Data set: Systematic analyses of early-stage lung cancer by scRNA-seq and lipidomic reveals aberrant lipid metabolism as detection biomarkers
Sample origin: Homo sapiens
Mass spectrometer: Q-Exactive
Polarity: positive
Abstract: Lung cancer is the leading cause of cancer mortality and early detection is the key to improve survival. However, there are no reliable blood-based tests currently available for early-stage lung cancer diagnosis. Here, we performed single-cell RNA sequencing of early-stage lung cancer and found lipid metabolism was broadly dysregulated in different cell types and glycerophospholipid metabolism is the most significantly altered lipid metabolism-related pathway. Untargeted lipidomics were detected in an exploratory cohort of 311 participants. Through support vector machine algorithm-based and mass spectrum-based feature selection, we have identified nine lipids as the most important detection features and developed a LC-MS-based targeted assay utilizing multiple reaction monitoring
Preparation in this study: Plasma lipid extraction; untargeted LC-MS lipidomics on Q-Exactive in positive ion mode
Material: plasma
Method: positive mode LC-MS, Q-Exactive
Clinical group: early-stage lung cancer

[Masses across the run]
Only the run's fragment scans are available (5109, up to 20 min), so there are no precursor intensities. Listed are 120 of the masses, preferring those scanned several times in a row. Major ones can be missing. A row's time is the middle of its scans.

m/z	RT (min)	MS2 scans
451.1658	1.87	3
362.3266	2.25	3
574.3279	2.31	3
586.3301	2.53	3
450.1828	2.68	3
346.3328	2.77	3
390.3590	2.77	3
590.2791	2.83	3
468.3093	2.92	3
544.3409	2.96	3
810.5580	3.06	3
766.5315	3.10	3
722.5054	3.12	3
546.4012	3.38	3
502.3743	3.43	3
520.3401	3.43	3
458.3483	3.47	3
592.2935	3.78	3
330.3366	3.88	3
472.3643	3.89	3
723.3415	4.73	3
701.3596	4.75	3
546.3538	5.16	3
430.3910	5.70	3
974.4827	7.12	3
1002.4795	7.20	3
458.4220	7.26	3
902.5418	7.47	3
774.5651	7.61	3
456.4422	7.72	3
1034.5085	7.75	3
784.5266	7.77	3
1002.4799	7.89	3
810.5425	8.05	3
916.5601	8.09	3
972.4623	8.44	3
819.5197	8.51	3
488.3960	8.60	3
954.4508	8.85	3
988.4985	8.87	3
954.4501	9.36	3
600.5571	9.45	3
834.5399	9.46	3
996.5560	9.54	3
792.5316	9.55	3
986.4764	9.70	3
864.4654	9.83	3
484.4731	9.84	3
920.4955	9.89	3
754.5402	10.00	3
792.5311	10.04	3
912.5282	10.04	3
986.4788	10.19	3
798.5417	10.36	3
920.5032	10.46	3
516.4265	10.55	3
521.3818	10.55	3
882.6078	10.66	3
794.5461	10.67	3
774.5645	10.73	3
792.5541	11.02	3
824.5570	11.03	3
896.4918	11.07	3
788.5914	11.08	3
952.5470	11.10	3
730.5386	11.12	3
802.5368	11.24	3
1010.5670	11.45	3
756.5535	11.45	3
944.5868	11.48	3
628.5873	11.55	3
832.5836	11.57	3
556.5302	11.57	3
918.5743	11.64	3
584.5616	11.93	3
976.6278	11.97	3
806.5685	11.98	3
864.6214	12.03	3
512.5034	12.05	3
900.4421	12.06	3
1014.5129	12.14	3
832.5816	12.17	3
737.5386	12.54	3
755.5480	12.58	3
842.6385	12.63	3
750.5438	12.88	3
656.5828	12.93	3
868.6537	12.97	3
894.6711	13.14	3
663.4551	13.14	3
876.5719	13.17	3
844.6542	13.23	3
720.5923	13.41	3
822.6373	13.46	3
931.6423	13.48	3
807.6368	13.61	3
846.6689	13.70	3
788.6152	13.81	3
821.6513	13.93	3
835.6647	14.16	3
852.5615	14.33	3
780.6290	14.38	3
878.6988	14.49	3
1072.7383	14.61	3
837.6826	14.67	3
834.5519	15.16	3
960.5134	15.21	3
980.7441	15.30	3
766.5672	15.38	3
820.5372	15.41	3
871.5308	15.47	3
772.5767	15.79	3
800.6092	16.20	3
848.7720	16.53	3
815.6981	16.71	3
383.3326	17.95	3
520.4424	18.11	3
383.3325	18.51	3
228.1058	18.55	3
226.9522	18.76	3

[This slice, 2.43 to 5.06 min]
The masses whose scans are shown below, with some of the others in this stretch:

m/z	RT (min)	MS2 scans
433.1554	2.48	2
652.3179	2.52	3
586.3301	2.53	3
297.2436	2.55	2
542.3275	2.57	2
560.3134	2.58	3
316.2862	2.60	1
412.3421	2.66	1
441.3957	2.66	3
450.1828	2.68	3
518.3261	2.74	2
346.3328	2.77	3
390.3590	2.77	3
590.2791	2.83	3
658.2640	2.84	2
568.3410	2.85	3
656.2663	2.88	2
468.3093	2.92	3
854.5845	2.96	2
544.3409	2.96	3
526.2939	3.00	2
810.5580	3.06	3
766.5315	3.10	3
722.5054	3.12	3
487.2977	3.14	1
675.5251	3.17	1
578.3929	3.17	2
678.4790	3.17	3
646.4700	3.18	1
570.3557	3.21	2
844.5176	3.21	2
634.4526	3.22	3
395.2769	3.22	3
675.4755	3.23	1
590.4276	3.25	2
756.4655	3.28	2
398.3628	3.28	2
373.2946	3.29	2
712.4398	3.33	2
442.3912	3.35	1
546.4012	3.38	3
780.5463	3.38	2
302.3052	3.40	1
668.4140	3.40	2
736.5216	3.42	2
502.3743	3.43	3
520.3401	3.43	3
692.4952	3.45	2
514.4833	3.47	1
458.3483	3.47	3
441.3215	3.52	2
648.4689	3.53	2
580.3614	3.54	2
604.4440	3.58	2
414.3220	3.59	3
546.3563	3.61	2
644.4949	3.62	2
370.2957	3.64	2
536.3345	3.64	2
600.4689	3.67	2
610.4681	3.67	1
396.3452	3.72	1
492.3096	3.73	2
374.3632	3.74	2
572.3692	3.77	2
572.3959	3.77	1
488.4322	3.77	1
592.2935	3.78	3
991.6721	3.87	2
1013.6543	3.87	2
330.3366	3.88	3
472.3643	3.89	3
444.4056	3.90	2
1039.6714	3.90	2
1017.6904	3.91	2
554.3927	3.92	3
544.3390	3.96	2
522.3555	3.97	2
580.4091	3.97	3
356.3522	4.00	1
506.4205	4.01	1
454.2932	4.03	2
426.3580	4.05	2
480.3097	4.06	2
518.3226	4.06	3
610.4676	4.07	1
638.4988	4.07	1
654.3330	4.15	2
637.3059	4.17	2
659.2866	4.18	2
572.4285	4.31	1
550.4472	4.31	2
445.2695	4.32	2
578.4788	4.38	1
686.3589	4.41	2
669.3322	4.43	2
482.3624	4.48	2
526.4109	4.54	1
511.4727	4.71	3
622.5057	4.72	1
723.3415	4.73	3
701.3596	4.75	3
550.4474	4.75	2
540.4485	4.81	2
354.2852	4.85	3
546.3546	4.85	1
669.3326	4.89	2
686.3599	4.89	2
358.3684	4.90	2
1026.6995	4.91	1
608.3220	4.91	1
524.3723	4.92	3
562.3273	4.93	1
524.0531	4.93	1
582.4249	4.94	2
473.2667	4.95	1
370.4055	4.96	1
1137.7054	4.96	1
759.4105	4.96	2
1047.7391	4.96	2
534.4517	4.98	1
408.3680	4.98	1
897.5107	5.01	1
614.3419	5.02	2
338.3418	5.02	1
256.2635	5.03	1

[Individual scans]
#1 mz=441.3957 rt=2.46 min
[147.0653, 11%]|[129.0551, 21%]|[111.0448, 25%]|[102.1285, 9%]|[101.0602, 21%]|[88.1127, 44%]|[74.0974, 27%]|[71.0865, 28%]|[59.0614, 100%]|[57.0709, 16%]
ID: Ion C27H53O4+, likely [M+H]+ of C27H52O4; structure open. Much of the strong signal is not assigned to this ion.

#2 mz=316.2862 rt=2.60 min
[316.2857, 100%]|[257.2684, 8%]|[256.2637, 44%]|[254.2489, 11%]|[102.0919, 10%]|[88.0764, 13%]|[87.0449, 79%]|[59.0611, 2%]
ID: [M+H]+ of C18H37NO3; a weak lead is 2-[dodecyl(2-hydroxyethyl)amino]ethyl acetate, CCCCCCCCCCCCN(CCO)CCOC(C)=O or something close to it.
Peak formulas, by exact mass:
- 87.0449 = C4H7O2+
- 88.0764 = C4H10NO+
- 102.0919 = C5H12NO+
- 254.2489 = C16H32NO+ (C2H6O2 lost)
- 256.2637 = C16H34NO+ (C2H4O2 lost)
- 316.2857 = C18H38NO3+ precursor

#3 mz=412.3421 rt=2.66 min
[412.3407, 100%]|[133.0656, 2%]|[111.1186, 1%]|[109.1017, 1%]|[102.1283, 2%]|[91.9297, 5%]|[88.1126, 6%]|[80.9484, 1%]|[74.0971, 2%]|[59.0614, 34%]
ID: Best ion formula, uncertain: C22H47NNaO4+. Another ion of the same compound would help confirm this.

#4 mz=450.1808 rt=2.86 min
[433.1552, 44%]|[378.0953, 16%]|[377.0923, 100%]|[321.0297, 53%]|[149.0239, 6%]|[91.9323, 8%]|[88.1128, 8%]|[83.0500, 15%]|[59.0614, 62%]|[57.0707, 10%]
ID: Precursor loses NH3 to 433.1552. By mass alone: 88.1128 C5H14N+, 59.0614 C2H7N2+, 57.0707 C4H9+.

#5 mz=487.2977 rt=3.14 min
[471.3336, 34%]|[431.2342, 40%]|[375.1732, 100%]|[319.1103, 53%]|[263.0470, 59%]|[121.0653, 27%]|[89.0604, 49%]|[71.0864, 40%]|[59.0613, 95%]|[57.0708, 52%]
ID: Precursor loses C4H8 to 431.2342. By mass alone: 89.0604 C4H9O2+, 71.0864 C5H11+, 59.0613 C2H7N2+, 57.0708 C4H9+. Commonly read as 89.0604 (polyethylene glycol unit), though other structures fit.

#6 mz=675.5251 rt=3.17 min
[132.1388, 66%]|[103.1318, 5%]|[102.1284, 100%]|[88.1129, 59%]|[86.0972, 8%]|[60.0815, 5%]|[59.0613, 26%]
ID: By mass alone: 132.1388 C7H18NO+, 102.1284 C6H16N+, 88.1129 C5H14N+, 86.0972 C5H12N+, 60.0815 C3H10N+, 59.0613 C2H7N2+.

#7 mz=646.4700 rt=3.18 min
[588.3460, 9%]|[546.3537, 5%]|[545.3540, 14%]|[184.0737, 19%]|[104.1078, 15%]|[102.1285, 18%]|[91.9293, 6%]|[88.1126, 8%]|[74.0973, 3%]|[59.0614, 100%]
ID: By mass alone: 104.1078 C5H14NO+, 102.1285 C6H16N+, 88.1126 C5H14N+, 59.0614 C2H7N2+.

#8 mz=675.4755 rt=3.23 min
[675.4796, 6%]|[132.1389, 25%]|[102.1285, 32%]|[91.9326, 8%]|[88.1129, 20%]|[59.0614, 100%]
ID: By mass alone: 132.1389 C7H18NO+, 102.1285 C6H16N+, 88.1129 C5H14N+, 59.0614 C2H7N2+.

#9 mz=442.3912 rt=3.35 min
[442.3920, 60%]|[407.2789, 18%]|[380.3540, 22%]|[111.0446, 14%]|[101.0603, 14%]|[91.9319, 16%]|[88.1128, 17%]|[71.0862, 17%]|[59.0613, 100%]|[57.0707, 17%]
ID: By mass alone: 88.1128 C5H14N+, 71.0862 C5H11+, 59.0613 C2H7N2+, 57.0707 C4H9+.

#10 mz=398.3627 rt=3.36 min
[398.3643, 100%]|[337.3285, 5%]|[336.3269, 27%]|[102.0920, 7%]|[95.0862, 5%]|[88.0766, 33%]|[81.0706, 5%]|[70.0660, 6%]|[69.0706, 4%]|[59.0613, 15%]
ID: By mass alone: 95.0862 C7H11+, 88.0766 C4H10NO+, 81.0706 C6H9+, 70.0660 C4H8N+, 69.0706 C5H9+, 59.0613 C2H7N2+. Commonly read as 70.0660 (proline immonium), though other structures fit.

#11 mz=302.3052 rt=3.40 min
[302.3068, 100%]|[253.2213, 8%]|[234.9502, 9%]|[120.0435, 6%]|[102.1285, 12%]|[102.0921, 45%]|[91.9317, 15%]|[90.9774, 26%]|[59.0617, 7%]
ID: The ion is C18H40NO2+.

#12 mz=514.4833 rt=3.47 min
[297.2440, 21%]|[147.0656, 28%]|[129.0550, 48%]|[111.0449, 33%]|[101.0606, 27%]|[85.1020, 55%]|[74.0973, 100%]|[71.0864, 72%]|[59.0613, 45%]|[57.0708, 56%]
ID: The ion is C31H64NO4+. Likely class: Fatty Acyls.
Peak formulas, by exact mass:
- 57.0708 = C4H9+
- 71.0864 = C5H11+
- 85.1020 = C6H13+
- 101.0606 = C5H9O2+
- 111.0449 = C6H7O2+
- 129.0550 = C6H9O3+
- 147.0656 = C6H11O4+

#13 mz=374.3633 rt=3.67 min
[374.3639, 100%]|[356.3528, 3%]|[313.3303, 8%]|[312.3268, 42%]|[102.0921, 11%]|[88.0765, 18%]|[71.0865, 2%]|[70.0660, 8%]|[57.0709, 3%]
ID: [M+H]+ of C22H47NO3; a weak lead is 2-[hexadecyl-[2-(2-hydroxyethoxy)ethyl]amino]ethanol, CCCCCCCCCCCCCCCCN(CCO)CCOCCO or something close to it.
Peak formulas, by exact mass:
- 57.0709 = C4H9+
- 70.0660 = C4H8N+
- 71.0865 = C5H11+
- 88.0765 = C4H10NO+
- 102.0921 = C5H12NO+
- 312.3268 = C20H42NO+ (C2H6O2 lost)
- 356.3528 = C22H46NO2+ (H2O lost)
- 374.3639 = C22H48NO3+ precursor

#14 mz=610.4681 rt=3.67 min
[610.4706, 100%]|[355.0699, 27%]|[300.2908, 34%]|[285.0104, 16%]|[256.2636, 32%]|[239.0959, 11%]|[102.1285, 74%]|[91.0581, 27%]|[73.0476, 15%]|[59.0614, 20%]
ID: Best ion formula, uncertain: C35H64NO7+. The call may need more than this one scan.
Peak formulas, by exact mass:
- 102.1285 = C6H16N+
- 256.2636 = C16H34NO+
- 300.2908 = C18H38NO2+
- 610.4706 = C35H64NO7+ precursor

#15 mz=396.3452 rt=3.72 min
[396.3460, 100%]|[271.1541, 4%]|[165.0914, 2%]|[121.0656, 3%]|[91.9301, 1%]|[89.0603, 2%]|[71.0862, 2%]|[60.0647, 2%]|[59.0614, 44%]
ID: Elutes with scan 13, and together they fit one molecule, C22H47NO3, as [M+H]+ there and [M+Na]+ here. The ion is then C22H47NNaO3+.

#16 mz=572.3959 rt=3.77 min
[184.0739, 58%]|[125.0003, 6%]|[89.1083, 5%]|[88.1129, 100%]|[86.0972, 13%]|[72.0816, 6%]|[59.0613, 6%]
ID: By mass alone: 89.1083 C4H13N2+, 88.1129 C5H14N+, 86.0972 C5H12N+, 72.0816 C4H10N+, 59.0613 C2H7N2+.

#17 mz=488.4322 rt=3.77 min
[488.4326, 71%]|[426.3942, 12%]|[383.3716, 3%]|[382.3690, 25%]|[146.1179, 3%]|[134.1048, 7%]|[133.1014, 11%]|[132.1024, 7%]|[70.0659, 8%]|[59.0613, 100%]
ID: By mass alone: 70.0659 C4H8N+, 59.0613 C2H7N2+.

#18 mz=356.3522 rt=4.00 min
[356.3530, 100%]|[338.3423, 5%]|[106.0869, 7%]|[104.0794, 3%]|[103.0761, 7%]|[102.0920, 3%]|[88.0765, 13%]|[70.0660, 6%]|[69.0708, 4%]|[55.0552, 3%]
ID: Likely n-oleyldiethanolamine, CCCCCCCCC=CCCCCCCCCN(CCO)CCO or a close isomer (C22H45NO2, [M+H]+).
Peak formulas, by exact mass:
- 55.0552 = C4H7+
- 69.0708 = C5H9+
- 70.0660 = C4H8N+
- 88.0765 = C4H10NO+
- 102.0920 = C5H12NO+
- 103.0761 = C5H11O2+
- 106.0869 = C4H12NO2+
- 338.3423 = C22H44NO+ (H2O lost)
- 356.3530 = C22H46NO2+ precursor

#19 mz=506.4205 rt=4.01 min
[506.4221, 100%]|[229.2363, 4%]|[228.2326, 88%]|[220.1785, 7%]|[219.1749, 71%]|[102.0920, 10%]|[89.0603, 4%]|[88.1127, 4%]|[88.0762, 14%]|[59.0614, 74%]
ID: By mass alone: 88.0762 C4H10NO+, 59.0614 C2H7N2+.

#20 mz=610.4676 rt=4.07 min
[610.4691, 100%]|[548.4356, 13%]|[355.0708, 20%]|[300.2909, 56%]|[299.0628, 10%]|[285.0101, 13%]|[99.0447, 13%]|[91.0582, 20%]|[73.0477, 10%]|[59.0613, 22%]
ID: Best ion formula, uncertain: C35H64NO7+. The call may need more than this one scan.
Peak formulas, by exact mass:
- 99.0447 = C5H7O2+
- 300.2909 = C18H38NO2+
- 548.4356 = C33H58NO5+ (C2H6O2 lost)
- 610.4691 = C35H64NO7+ precursor

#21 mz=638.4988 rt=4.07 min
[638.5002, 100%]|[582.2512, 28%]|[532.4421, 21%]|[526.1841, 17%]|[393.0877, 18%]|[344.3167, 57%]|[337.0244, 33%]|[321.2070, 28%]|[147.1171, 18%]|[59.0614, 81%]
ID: By mass alone: 59.0614 C2H7N2+.

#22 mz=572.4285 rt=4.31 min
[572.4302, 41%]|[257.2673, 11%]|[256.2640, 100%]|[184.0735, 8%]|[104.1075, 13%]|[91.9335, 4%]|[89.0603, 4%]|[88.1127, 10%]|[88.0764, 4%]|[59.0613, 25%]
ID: By mass alone: 104.1075 C5H14NO+, 88.1127 C5H14N+, 59.0613 C2H7N2+.

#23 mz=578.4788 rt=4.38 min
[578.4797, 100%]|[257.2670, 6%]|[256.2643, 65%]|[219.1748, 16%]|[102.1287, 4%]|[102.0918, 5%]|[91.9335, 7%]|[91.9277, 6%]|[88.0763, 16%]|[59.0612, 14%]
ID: By mass alone: 102.1287 C6H16N+, 88.0763 C4H10NO+, 59.0612 C2H7N2+.

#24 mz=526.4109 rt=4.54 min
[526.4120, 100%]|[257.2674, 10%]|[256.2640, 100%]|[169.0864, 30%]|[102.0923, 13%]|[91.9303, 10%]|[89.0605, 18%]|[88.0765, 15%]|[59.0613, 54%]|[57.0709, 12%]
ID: By mass alone: 89.0605 C4H9O2+, 88.0765 C4H10NO+, 59.0613 C2H7N2+, 57.0709 C4H9+. Commonly read as 89.0605 (polyethylene glycol unit), though other structures fit.

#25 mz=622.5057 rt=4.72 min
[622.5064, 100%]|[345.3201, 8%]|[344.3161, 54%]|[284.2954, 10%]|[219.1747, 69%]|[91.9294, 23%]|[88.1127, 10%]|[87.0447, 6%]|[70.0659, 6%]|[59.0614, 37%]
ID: By mass alone: 88.1127 C5H14N+, 87.0447 C4H7O2+, 70.0659 C4H8N+, 59.0614 C2H7N2+.

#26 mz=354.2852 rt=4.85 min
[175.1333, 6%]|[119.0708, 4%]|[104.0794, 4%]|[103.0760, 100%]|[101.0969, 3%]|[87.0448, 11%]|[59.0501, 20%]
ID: Ion C17H40NO6+, likely [M+NH4]+ of C17H36O6; structure open. Likely class: Organooxygen compounds.
Possible structures for C17H36O6 [M+NH4]+ (probability):
- CCCCOCCOCCOCOCCOCCOCCCC, p=42%
- other, p=58%
Peak formulas, by exact mass:
- 59.0501 = C3H7O+
- 87.0448 = C4H7O2+
- 103.0760 = C5H11O2+
- 175.1333 = C9H19O3+

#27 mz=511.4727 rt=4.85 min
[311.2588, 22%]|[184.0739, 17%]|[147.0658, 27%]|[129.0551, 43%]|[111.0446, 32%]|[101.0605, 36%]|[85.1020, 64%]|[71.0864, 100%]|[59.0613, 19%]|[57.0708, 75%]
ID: The ion is C32H63O4+. Likely class: Fatty Acyls.
Peak formulas, by exact mass:
- 57.0708 = C4H9+
- 71.0864 = C5H11+
- 85.1020 = C6H13+
- 101.0605 = C5H9O2+
- 111.0446 = C6H7O2+
- 129.0551 = C6H9O3+
- 147.0658 = C6H11O4+
- 311.2588 = C19H35O3+

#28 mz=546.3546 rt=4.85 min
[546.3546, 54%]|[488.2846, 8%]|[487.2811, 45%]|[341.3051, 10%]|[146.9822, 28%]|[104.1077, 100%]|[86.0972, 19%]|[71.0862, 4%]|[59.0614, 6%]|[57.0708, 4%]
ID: The ion is C26H54NNaO7P+. Likely class: Glycerophospholipids.
Peak formulas, by exact mass:
- 86.0972 = C5H12N+
- 104.1077 = C5H14NO+
- 146.9822 = C2H5NaO4P+
- 341.3051 = C21H41O3+
- 487.2811 = C23H45NaO7P+ (C3H9N lost)
- 546.3546 = C26H54NNaO7P+ precursor

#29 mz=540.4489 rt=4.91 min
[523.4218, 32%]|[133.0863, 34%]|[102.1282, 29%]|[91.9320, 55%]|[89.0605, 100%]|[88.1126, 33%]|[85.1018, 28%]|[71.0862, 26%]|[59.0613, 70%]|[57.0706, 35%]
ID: The ion is C28H62NO8+. Likely class: Organooxygen compounds.
Peak formulas, by exact mass:
- 57.0706 = C4H9+
- 71.0862 = C5H11+
- 85.1018 = C6H13+
- 523.4218 = C28H59O8+ (NH3 lost)

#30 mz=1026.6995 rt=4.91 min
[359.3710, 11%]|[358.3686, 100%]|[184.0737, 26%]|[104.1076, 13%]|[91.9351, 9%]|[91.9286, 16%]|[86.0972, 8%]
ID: By mass alone: 104.1076 C5H14NO+, 86.0972 C5H12N+.

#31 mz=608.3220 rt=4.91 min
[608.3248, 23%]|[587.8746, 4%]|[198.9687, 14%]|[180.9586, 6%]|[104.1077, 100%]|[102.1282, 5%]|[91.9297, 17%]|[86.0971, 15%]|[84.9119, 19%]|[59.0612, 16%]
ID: Best ion formula, uncertain: C28H51NO11P+.
Possible structures for C28H50NO11P [M+H]+ (probability):
- 2-(prostaglandin G2)-glycero-3-phosphocholine, CCCCCC(C=CC1C2CC(OO2)C1CC=CCCCC(=O)OC(CO)COP(=O)([O-])OCC[N+](C)(C)C)OO, p=27%
- other, p=73%
Peak formulas, by exact mass:
- 86.0971 = C5H12N+
- 102.1282 = C6H16N+
- 104.1077 = C5H14NO+
- 608.3248 = C28H51NO11P+ precursor

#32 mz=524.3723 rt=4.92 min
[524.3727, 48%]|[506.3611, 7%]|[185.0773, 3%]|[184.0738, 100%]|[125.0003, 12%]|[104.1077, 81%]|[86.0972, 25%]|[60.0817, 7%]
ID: Level 3: LPC 18:0 | C26H54NO7P | [M+H]+.
Peak formulas, by exact mass:
- 60.0817 = C3H10N+
- 86.0972 = C5H12N+
- 104.1077 = C5H14NO+
- 125.0003 = C2H6O4P+
- 184.0738 = C5H15NO4P+
- 506.3611 = C26H53NO6P+ (H2O lost)
- 524.3727 = C26H55NO7P+ precursor

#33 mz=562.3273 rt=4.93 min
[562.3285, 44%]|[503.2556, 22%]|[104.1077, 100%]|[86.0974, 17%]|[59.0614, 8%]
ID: A weak lead: LPC 18:0, C26H54NO7P, [M+K]+.
Peak formulas, by exact mass:
- 86.0974 = C5H12N+
- 104.1077 = C5H14NO+
- 503.2556 = C23H45KO7P+ (C3H9N lost)
- 562.3285 = C26H54KNO7P+ precursor

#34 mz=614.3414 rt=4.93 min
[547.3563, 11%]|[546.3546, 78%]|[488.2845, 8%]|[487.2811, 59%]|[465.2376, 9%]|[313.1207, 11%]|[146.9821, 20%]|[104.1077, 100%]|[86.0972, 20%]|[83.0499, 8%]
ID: By mass alone: 104.1077 C5H14NO+, 86.0972 C5H12N+. Commonly read as 104.1077 (choline), though other structures fit.

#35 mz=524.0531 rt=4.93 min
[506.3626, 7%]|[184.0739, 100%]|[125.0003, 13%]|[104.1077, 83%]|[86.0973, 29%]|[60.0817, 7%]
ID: By mass alone: 104.1077 C5H14NO+, 86.0973 C5H12N+, 60.0817 C3H10N+. Commonly read as 104.1077 (choline), though other structures fit. Candidate ion formulas, none certain: C20H24BrNNaO9+ 0.14.

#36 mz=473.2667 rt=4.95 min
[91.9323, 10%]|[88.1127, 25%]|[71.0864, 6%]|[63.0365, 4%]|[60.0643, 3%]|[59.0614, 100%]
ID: By mass alone: 88.1127 C5H14N+, 71.0864 C5H11+, 59.0614 C2H7N2+.

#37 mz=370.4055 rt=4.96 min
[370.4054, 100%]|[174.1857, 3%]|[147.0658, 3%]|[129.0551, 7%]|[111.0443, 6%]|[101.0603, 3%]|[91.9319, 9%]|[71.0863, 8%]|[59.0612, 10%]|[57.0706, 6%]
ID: Best ion formula, uncertain: C24H52NO+.

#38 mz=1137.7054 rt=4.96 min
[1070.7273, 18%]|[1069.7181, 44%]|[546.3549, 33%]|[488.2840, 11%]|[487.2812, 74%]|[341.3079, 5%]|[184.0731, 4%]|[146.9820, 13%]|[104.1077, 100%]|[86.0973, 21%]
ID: By mass alone: 104.1077 C5H14NO+, 86.0973 C5H12N+. Commonly read as 104.1077 (choline), though other structures fit.

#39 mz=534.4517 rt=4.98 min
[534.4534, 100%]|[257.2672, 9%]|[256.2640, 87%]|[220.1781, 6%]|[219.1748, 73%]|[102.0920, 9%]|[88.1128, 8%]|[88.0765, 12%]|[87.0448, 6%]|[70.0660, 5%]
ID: Best ion formula, uncertain: C33H60NO4+.
Possible structures for C33H59NO4 [M+H]+ (probability):
- CCCCCCCCCCCCN(CCO)CCOC(=O)CCc1cc(C(C)(C)C)c(O)c(C(C)(C)C)c1 (in silico), p=13%
- other, p=87%
Peak formulas, by exact mass:
- 70.0660 = C4H8N+
- 87.0448 = C4H7O2+
- 88.0765 = C4H10NO+
- 88.1128 = C5H14N+
- 102.0920 = C5H12NO+
- 219.1748 = C15H23O+
- 256.2640 = C16H34NO+
- 534.4534 = C33H60NO4+ precursor

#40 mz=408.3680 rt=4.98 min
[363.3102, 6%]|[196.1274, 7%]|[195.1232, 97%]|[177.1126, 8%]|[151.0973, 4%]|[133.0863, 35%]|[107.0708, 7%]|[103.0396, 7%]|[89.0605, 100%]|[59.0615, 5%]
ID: [M+NH4]+ of C22H46O5; a weak lead is 2-[2-[2-(2-tetradecoxyethoxy)ethoxy]ethoxy]ethanol, CCCCCCCCCCCCCCOCCOCCOCCOCCO or something close to it.
Peak formulas, by exact mass:
- 103.0396 = C4H7O3+
- 107.0708 = C4H11O3+
- 195.1232 = C8H19O5+
- 363.3102 = C20H43O5+ (C2H7N lost)

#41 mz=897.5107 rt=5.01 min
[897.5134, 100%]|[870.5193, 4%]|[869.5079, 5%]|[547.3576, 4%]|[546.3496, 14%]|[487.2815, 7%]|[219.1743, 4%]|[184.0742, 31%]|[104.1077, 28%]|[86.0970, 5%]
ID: By mass alone: 104.1077 C5H14NO+, 86.0970 C5H12N+. Commonly read as 104.1077 (choline), though other structures fit.

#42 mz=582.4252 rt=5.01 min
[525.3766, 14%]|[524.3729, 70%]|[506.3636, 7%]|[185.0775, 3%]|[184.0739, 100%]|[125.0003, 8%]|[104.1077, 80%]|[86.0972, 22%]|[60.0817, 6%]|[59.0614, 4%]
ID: By mass alone: 104.1077 C5H14NO+, 86.0972 C5H12N+, 60.0817 C3H10N+. Commonly read as 104.1077 (choline), though other structures fit.

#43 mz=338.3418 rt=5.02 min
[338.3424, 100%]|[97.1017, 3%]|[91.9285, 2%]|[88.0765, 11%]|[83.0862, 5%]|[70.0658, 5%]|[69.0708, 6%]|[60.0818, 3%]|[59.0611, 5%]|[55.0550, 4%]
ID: Ion C22H44NO+, likely [M+H]+ of C22H43NO; structure open.
Peak formulas, by exact mass:
- 55.0550 = C4H7+
- 60.0818 = C3H10N+
- 69.0708 = C5H9+
- 70.0658 = C4H8N+
- 83.0862 = C6H11+
- 88.0765 = C4H10NO+
- 97.1017 = C7H13+
- 338.3424 = C22H44NO+ precursor

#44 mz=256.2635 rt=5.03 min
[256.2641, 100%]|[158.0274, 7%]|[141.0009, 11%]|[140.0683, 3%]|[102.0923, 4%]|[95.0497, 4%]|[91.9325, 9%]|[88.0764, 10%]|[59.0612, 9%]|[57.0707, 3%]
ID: Ion C16H34NO+, likely [M+H]+ of C16H33NO; structure open.

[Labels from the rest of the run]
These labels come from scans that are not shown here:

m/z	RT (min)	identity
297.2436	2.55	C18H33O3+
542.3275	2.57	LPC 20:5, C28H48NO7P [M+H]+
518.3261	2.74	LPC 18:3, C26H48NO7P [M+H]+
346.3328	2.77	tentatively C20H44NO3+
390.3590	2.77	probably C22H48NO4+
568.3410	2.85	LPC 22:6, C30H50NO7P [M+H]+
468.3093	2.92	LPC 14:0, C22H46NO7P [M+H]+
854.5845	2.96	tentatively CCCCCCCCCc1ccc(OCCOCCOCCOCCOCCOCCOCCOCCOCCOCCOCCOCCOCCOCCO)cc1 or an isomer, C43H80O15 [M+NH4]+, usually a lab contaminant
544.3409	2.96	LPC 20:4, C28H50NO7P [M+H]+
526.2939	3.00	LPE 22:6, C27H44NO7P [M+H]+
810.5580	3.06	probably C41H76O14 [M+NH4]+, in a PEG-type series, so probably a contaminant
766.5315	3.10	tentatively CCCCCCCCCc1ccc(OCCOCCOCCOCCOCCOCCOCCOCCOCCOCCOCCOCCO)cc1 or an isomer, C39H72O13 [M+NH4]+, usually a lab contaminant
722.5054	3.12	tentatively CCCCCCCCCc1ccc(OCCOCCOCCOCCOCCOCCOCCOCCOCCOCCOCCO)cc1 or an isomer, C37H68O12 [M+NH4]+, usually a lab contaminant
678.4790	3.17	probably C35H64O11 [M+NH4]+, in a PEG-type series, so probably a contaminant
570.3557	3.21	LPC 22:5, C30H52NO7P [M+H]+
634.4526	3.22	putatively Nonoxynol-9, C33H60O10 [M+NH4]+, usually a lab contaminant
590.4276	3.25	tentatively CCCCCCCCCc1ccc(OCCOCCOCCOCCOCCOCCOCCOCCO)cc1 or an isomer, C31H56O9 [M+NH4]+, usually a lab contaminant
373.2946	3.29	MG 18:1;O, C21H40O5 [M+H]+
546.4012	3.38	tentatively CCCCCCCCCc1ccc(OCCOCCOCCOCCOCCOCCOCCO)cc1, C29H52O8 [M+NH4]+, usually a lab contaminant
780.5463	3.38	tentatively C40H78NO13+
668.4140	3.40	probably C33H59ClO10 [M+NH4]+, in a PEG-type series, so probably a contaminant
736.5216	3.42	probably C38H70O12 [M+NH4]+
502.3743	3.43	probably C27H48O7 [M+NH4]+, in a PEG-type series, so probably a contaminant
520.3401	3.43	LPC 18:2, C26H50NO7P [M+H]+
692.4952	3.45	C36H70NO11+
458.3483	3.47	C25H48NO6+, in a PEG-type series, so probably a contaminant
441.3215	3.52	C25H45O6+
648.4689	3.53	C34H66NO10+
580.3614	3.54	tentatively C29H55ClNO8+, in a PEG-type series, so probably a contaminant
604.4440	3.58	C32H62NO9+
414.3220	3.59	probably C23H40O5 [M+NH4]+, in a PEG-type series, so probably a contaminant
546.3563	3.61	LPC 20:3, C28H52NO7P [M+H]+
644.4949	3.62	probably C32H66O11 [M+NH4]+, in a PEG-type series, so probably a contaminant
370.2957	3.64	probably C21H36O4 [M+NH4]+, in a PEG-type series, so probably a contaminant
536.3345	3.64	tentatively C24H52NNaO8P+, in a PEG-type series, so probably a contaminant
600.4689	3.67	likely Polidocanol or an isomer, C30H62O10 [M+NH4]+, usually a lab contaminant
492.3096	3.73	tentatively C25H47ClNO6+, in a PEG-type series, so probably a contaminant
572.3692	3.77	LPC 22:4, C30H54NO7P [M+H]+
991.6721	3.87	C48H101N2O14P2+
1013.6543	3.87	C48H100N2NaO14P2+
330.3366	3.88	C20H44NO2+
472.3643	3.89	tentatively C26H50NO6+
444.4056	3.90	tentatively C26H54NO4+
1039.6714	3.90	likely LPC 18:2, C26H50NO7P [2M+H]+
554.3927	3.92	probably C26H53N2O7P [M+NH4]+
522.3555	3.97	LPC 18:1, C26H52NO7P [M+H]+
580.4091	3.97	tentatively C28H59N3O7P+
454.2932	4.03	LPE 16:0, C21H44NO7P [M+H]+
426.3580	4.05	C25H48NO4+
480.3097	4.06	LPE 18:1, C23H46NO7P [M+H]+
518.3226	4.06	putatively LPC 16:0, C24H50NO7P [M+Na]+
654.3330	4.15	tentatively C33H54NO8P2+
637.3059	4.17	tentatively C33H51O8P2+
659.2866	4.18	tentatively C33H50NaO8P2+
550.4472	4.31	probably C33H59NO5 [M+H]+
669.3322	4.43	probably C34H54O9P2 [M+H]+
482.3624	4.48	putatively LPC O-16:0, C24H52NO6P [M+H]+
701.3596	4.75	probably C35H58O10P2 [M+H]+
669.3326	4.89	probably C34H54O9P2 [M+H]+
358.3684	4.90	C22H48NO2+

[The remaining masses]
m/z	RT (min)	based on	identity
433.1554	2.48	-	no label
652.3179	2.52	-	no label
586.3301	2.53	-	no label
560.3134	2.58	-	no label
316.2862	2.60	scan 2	tentatively 2-[dodecyl(2-hydroxyethyl)amino]ethyl acetate or an isomer, C18H37NO3 [M+H]+, usually a lab contaminant
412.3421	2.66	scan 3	tentatively C22H47NNaO4+
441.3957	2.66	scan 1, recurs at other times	probably C27H52O4 [M+H]+ (the spectrum may be mixed) (perhaps background, or a peak's tail)
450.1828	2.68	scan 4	no label
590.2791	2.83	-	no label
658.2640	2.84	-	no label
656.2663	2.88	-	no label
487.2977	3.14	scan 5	no label
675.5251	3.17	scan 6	no label
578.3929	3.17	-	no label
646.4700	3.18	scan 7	no label
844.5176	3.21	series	likely a PEG-type polymer or detergent, one of a series 44.026 Da apart in neutral mass
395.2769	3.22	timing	probably [M+Na]+ of the molecule that gives 373.2946 (MG 18:1;O)
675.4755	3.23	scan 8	no label
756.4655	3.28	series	likely a PEG-type polymer or detergent, one of a series 44.026 Da apart in neutral mass
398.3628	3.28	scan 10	no label
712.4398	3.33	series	likely a PEG-type polymer or detergent, one of a series 44.026 Da apart in neutral mass
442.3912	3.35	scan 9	no label
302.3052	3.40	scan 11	probably C18H40NO2+
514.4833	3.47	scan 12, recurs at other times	C31H64NO4+ (perhaps background, or a peak's tail)
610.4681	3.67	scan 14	tentatively C35H64NO7+
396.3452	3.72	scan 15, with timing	probably [M+Na]+ of the molecule that gives 374.3632 (C22H47NO3), usually a lab contaminant
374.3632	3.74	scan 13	tentatively 2-[hexadecyl-[2-(2-hydroxyethoxy)ethyl]amino]ethanol or an isomer, C22H47NO3 [M+H]+, usually a lab contaminant
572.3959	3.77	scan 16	no label
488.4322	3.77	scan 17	no label
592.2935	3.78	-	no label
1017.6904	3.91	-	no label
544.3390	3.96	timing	probably [M+Na]+ of the molecule that gives 522.3555 (LPC 18:1)
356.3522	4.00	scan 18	likely n-oleyldiethanolamine or an isomer, C22H45NO2 [M+H]+, usually a lab contaminant
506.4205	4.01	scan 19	no label
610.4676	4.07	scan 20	tentatively C35H64NO7+
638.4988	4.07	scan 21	no label
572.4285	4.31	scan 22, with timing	probably [M+Na]+ of the molecule that gives 550.4472 (C33H59NO5)
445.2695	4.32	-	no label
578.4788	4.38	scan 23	no label
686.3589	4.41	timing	probably [M+NH4]+ of the molecule that gives 669.3322 (C34H54O9P2)
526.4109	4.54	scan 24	no label
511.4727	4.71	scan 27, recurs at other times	C32H63O4+ (perhaps background, or a peak's tail)
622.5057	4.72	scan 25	no label
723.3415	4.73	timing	probably [M+Na]+ of the molecule that gives 701.3596 (C35H58O10P2)
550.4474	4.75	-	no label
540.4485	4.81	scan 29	C28H62NO8+
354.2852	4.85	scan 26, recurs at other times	probably C17H36O6 [M+NH4]+ (perhaps background, or a peak's tail)
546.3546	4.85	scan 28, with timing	probably [M+Na]+ of the molecule that gives 562.3273 (tentatively LPC 18:0)
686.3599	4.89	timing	probably [M+NH4]+ of the molecule that gives 669.3326 (C34H54O9P2)
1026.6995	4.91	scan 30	no label
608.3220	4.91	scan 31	tentatively C28H51NO11P+
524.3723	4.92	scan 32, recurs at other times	LPC 18:0, C26H54NO7P [M+H]+ (perhaps background, or a peak's tail)
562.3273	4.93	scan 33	tentatively LPC 18:0, C26H54NO7P [M+K]+
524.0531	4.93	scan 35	no label
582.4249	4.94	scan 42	no label
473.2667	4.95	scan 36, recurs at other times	no label (perhaps background, or a peak's tail)
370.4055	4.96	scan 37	tentatively C24H52NO+
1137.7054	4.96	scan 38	no label
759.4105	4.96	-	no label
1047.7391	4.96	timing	probably [2M+H]+ of the molecule that gives 562.3273 (tentatively LPC 18:0)
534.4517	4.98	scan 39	tentatively C33H60NO4+
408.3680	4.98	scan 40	tentatively 2-[2-[2-(2-tetradecoxyethoxy)ethoxy]ethoxy]ethanol or an isomer, C22H46O5 [M+NH4]+, usually a lab contaminant
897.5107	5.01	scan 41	no label
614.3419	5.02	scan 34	no label
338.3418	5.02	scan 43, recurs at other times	probably C22H43NO [M+H]+ (perhaps background, or a peak's tail)
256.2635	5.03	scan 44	probably C16H33NO [M+H]+

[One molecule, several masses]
- At 3.29 min, 2 masses probably come from one molecule, MG 18:1;O (C21H40O5): 373.2946 [M+H]+ and 395.2769 [M+Na]+.
- At 3.74 min, 2 masses probably come from one molecule, tentatively 2-[hexadecyl-[2-(2-hydroxyethoxy)ethyl]amino]ethanol or an isomer (C22H47NO3), usually a lab contaminant: 374.3632 [M+H]+ and 396.3452 [M+Na]+.
- At 3.97 min, 2 masses probably come from one molecule, LPC 18:1 (C26H52NO7P): 522.3555 [M+H]+ and 544.3390 [M+Na]+.
- At 4.31 min, 2 masses probably come from one molecule, C33H59NO5: 550.4472 [M+H]+ and 572.4285 [M+Na]+.
- At 4.43 min, 2 masses probably come from one molecule, C34H54O9P2: 669.3322 [M+H]+ and 686.3589 [M+NH4]+.
- At 4.75 min, 2 masses probably come from one molecule, C35H58O10P2: 701.3596 [M+H]+ and 723.3415 [M+Na]+.
- At 4.89 min, 2 masses probably come from one molecule, C34H54O9P2: 669.3326 [M+H]+ and 686.3599 [M+NH4]+.
- At 4.93 min, 3 masses probably come from one molecule, tentatively LPC 18:0 (C26H54NO7P): 562.3273 [M+K]+, 546.3546 [M+Na]+ and 1047.7391 [2M+H]+.